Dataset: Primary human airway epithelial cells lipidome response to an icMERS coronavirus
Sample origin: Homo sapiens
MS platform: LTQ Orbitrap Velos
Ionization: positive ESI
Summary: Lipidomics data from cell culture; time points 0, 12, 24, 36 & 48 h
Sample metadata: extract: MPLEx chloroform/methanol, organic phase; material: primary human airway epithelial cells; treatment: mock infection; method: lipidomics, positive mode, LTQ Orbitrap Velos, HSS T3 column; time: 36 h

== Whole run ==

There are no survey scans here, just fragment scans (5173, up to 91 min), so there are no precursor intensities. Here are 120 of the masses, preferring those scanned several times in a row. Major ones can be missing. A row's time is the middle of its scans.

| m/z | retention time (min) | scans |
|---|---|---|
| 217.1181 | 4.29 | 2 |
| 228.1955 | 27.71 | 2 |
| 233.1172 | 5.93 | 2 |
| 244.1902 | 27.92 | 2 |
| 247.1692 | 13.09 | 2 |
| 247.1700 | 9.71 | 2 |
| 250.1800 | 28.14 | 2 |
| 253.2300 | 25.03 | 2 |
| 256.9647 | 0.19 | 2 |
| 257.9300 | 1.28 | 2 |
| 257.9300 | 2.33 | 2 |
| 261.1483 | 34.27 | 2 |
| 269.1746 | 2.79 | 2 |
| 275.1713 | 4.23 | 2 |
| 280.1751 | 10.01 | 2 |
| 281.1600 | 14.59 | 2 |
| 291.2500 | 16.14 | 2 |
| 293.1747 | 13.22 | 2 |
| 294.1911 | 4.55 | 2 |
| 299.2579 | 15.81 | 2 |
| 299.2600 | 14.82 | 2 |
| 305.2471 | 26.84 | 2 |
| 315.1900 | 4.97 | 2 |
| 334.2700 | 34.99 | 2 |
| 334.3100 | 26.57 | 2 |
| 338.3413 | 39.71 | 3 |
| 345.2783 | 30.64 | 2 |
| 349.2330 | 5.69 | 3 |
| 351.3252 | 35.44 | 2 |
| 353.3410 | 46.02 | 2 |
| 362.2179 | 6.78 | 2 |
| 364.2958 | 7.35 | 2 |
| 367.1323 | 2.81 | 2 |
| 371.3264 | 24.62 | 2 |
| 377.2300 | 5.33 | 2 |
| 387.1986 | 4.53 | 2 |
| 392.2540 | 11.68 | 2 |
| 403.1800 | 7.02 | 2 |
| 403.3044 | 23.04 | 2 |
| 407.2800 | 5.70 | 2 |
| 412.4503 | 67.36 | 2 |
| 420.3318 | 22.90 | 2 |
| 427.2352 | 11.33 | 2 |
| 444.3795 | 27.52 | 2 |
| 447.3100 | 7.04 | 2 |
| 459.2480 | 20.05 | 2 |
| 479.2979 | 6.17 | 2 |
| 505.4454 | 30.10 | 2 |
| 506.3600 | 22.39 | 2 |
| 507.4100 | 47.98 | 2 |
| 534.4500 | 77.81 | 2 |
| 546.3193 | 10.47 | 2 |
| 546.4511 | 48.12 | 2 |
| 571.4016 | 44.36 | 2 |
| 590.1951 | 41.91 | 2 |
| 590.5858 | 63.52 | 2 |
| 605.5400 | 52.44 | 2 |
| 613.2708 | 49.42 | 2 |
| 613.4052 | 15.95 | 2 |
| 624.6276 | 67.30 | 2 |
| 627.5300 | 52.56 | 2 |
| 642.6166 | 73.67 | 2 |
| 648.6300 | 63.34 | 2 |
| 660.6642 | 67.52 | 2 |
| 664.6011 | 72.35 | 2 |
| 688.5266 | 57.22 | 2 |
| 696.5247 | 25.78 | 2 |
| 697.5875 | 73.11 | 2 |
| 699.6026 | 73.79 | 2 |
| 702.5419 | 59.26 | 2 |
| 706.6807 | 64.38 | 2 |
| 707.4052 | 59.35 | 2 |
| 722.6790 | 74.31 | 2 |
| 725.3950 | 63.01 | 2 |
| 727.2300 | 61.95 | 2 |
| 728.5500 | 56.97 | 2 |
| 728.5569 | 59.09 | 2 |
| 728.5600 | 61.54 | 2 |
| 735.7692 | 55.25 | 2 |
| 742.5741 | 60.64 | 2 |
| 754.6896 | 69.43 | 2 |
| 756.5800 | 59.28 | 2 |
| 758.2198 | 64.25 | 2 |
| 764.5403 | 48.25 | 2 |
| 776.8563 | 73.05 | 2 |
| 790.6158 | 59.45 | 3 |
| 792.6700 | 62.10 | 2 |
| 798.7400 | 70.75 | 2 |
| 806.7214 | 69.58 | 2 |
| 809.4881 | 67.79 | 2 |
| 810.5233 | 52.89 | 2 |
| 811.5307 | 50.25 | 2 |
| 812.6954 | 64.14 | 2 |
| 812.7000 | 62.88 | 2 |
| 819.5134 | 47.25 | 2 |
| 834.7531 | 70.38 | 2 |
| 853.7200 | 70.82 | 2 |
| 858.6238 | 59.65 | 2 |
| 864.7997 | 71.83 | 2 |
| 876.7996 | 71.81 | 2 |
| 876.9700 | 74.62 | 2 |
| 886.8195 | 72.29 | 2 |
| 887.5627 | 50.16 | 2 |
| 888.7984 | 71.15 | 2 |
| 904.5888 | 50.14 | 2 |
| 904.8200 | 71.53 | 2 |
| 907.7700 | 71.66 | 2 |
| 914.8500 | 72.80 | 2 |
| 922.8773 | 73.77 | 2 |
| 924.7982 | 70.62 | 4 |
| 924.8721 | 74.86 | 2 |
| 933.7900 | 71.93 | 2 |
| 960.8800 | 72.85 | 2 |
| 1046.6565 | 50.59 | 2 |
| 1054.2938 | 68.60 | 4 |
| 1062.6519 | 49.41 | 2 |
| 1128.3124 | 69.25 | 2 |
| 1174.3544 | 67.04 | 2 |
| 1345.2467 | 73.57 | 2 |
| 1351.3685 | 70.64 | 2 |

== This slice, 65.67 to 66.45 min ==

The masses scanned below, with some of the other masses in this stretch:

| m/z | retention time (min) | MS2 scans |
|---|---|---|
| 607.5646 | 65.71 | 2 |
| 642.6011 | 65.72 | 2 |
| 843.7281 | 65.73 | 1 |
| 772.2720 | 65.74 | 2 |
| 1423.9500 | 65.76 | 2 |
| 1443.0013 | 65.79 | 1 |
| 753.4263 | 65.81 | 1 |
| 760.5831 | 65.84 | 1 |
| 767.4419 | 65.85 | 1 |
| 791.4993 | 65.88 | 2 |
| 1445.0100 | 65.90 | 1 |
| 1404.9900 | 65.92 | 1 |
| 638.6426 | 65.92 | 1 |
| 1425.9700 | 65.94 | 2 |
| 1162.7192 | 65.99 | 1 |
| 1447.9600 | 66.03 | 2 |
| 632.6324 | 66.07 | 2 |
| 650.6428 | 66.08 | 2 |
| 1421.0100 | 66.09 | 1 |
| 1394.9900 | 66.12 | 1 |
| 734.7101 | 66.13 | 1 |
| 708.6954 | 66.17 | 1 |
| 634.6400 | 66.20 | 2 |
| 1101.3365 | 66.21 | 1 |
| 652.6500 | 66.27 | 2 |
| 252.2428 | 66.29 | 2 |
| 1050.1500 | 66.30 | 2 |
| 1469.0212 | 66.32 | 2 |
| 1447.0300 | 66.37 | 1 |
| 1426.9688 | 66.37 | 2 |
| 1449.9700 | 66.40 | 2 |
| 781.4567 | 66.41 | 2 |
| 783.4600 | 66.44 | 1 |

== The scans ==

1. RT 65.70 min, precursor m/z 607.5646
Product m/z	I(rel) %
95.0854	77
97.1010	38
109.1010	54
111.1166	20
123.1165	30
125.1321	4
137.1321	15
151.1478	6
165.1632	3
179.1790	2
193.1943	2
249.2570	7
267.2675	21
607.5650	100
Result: Ion formula C39H75O4+; adduct and structure open. Confidence 1.00. Likely class: Glycerolipids.
Annotated peaks: 95.0854 C7H11+; 97.1010 C7H13+; 109.1010 C8H13+; 111.1166 C8H15+; 123.1165 C9H15+; 125.1321 C9H17+; 137.1321 C10H17+; 151.1478 C11H19+; 165.1632 C12H21+; 249.2570 C18H33+; 267.2675 C18H35O+; 607.5650 C39H75O4+ precursor

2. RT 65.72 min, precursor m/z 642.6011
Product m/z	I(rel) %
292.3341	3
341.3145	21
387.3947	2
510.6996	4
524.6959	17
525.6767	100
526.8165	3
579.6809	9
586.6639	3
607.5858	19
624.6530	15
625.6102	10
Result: Ion formula probably C39H80NO5+. Much of the strong signal is not assigned to this ion.

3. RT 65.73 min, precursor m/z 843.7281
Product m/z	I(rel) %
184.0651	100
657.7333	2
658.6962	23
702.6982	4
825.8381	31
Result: Tentatively the lipid SM 44:1;O2 (C49H100N2O6P, [M]+). A better scan would help confirm this. Confidence 0.62.

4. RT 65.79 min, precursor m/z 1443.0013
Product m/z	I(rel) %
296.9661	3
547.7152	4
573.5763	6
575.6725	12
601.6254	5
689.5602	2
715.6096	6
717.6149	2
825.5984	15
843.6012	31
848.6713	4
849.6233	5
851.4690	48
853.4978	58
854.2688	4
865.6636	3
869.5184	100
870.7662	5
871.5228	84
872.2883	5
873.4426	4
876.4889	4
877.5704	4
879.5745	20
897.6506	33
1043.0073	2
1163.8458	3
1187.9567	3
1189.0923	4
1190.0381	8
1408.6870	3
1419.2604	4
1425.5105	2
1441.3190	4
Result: Ion formula probably C79H146NO17P2+. Much of the strong signal is not assigned to this ion.

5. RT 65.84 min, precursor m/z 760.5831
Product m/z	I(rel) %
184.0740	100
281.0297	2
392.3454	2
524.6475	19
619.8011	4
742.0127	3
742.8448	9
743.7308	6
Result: [M+H]+ of PC 34:1, C42H82NO8P (rule-based lipid annotation).

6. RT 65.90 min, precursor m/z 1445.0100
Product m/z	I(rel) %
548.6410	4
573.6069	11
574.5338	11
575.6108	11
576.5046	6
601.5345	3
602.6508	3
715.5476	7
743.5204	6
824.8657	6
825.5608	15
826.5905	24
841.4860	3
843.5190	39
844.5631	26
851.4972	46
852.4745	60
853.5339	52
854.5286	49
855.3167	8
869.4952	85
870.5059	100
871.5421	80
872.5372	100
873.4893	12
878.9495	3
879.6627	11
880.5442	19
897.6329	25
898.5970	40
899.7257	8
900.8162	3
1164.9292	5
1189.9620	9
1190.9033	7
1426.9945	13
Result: Ion formula probably C79H146NO17P2+. What was isolated is the M+2 isotope of that ion.

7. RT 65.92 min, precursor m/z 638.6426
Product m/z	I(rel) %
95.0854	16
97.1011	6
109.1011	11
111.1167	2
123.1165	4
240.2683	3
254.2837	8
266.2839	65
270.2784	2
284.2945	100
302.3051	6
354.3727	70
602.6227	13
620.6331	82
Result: Likely the lipid Cer 41:0;O2 (C41H83NO3, [M+H]+). Confidence 0.81.
Annotated peaks: 95.0854 C7H11+; 97.1011 C7H13+; 109.1011 C8H13+; 123.1165 C9H15+; 254.2837 C17H36N+; 266.2839 C18H36N+; 284.2945 C18H38NO+; 302.3051 C18H40NO2+; 354.3727 C23H48NO+; 602.6227 C41H80NO+ (loss of 2 H2O); 620.6331 C41H82NO2+ (loss of H2O)

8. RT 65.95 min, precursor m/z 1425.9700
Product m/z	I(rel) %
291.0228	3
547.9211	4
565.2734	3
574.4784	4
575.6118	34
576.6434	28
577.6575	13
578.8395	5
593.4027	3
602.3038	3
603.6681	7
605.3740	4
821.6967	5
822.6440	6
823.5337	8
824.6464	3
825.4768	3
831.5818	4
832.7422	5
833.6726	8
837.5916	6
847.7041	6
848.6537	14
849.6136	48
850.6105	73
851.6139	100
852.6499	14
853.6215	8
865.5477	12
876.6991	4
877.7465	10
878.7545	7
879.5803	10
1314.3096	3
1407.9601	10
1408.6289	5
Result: Ion formula probably C77H144NaO17P2+. A better scan would help confirm this. Much of the strong signal is not assigned to this ion.

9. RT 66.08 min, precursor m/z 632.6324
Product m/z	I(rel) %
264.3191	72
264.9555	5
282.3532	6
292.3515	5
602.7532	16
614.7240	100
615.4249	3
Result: Ion formula C42H82NO2+; adduct and structure open. A better scan would help confirm this. Much of the strong signal is not assigned to this ion.

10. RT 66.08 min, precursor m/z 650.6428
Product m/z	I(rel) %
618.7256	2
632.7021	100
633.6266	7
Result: Ion formula C42H84NO3+; adduct and structure open. A better scan would help confirm this. Much of the strong signal is not assigned to this ion.

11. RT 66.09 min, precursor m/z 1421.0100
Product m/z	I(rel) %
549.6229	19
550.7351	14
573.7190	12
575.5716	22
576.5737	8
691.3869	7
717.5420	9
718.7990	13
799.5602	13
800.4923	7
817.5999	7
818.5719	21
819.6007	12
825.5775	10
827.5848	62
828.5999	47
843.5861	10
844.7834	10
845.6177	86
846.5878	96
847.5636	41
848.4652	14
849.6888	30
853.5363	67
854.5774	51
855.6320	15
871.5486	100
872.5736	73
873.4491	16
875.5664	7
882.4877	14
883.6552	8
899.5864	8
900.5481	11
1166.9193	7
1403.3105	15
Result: Ion formula probably C77H148NO17P2+. This ion alone may not settle the call. Much of the strong signal is not assigned to this ion.

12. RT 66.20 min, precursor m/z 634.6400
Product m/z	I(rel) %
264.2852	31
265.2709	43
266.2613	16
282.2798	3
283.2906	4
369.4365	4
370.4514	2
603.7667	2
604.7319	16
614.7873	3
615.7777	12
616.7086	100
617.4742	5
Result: Ion formula probably C42H82NO2+. What was isolated is the M+2 isotope of that ion.

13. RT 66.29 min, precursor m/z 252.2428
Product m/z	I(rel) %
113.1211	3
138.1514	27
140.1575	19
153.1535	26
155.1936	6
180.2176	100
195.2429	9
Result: Ion formula C15H30N3+; adduct and structure open. A better scan would help confirm this. Much of the strong signal is not assigned to this ion.

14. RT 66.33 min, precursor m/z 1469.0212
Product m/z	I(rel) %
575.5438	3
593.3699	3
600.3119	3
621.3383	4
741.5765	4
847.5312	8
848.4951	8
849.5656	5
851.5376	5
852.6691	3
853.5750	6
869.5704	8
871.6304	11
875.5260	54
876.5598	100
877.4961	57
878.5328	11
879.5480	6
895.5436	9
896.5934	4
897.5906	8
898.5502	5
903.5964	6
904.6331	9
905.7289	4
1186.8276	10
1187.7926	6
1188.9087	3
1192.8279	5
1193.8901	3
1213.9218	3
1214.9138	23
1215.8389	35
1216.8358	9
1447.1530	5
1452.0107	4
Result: Ion formula probably C81H148NO17P2+. A better scan would help confirm this. Much of the strong signal is not assigned to this ion.

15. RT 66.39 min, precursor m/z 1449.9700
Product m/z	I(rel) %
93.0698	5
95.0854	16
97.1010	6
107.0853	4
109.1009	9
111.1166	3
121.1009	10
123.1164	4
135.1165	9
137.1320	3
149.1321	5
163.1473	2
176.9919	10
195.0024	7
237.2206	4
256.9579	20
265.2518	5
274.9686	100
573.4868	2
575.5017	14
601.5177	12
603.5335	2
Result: Ion formula probably C79H144NaO17P2+. Confidence 0.64.
Annotated peaks: 93.0698 C7H9+; 95.0854 C7H11+; 97.1010 C7H13+; 109.1009 C8H13+; 121.1009 C9H13+; 135.1165 C10H15+; 149.1321 C11H17+; 176.9919 C3H7NaO5P+; 195.0024 C3H9NaO6P+; 256.9579 C3H8NaO8P2+; 265.2518 C18H33O+; 274.9686 C3H10NaO9P2+

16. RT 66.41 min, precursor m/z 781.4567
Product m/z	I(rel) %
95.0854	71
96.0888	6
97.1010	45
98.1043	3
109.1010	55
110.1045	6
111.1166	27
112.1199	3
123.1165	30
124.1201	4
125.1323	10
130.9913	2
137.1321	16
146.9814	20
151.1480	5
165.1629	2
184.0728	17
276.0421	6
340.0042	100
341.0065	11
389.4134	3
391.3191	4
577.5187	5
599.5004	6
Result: Fragments with one fitting formula: 151.1480 C11H19+, 137.1321 C10H17+, 125.1323 C9H17+, 123.1165 C9H15+, 111.1166 C8H15+, 109.1010 C8H13+, 97.1010 C7H13+, 95.0854 C7H11+.

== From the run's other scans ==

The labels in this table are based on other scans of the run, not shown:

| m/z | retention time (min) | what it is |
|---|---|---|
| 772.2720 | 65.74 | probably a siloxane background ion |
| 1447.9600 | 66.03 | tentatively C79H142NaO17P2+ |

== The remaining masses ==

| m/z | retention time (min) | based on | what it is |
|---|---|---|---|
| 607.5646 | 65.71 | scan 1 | C39H75O4+ |
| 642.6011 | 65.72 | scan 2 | tentatively C39H80NO5+ (the spectrum may be mixed) |
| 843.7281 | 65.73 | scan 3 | tentatively SM 44:1;O2, C49H100N2O6P [M]+ |
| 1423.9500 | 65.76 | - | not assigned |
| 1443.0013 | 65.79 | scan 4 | tentatively C79H146NO17P2+ (the spectrum may be mixed) |
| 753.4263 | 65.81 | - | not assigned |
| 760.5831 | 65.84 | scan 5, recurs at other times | PC 34:1, C42H82NO8P [M+H]+ (perhaps background, or a peak's tail) |
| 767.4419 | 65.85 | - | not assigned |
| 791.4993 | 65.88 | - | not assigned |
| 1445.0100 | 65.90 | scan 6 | perhaps an isotope peak of C79H146NO17P2+ |
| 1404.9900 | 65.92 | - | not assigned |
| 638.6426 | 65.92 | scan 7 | likely Cer 41:0;O2, C41H83NO3 [M+H]+ |
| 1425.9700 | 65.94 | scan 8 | tentatively C77H144NaO17P2+ (the spectrum may be mixed) |
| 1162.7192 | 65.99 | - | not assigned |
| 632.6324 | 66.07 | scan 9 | probably C42H82NO2+ (the spectrum may be mixed) |
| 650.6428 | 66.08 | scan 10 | probably C42H84NO3+ (the spectrum may be mixed) |
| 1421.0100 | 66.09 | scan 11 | tentatively C77H148NO17P2+ (the spectrum may be mixed) |
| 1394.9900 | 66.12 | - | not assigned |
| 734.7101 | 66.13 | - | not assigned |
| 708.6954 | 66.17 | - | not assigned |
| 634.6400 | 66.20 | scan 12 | perhaps an isotope peak of C42H82NO2+ |
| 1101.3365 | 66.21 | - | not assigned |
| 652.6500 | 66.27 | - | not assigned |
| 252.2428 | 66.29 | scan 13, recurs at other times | probably C15H30N3+ (the spectrum may be mixed) (perhaps background, or a peak's tail) |
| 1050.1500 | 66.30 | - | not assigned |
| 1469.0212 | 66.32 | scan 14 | tentatively C81H148NO17P2+ (the spectrum may be mixed) |
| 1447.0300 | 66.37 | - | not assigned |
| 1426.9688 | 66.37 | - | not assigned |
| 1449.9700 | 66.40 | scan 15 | tentatively C79H144NaO17P2+ |
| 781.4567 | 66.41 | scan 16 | not assigned |
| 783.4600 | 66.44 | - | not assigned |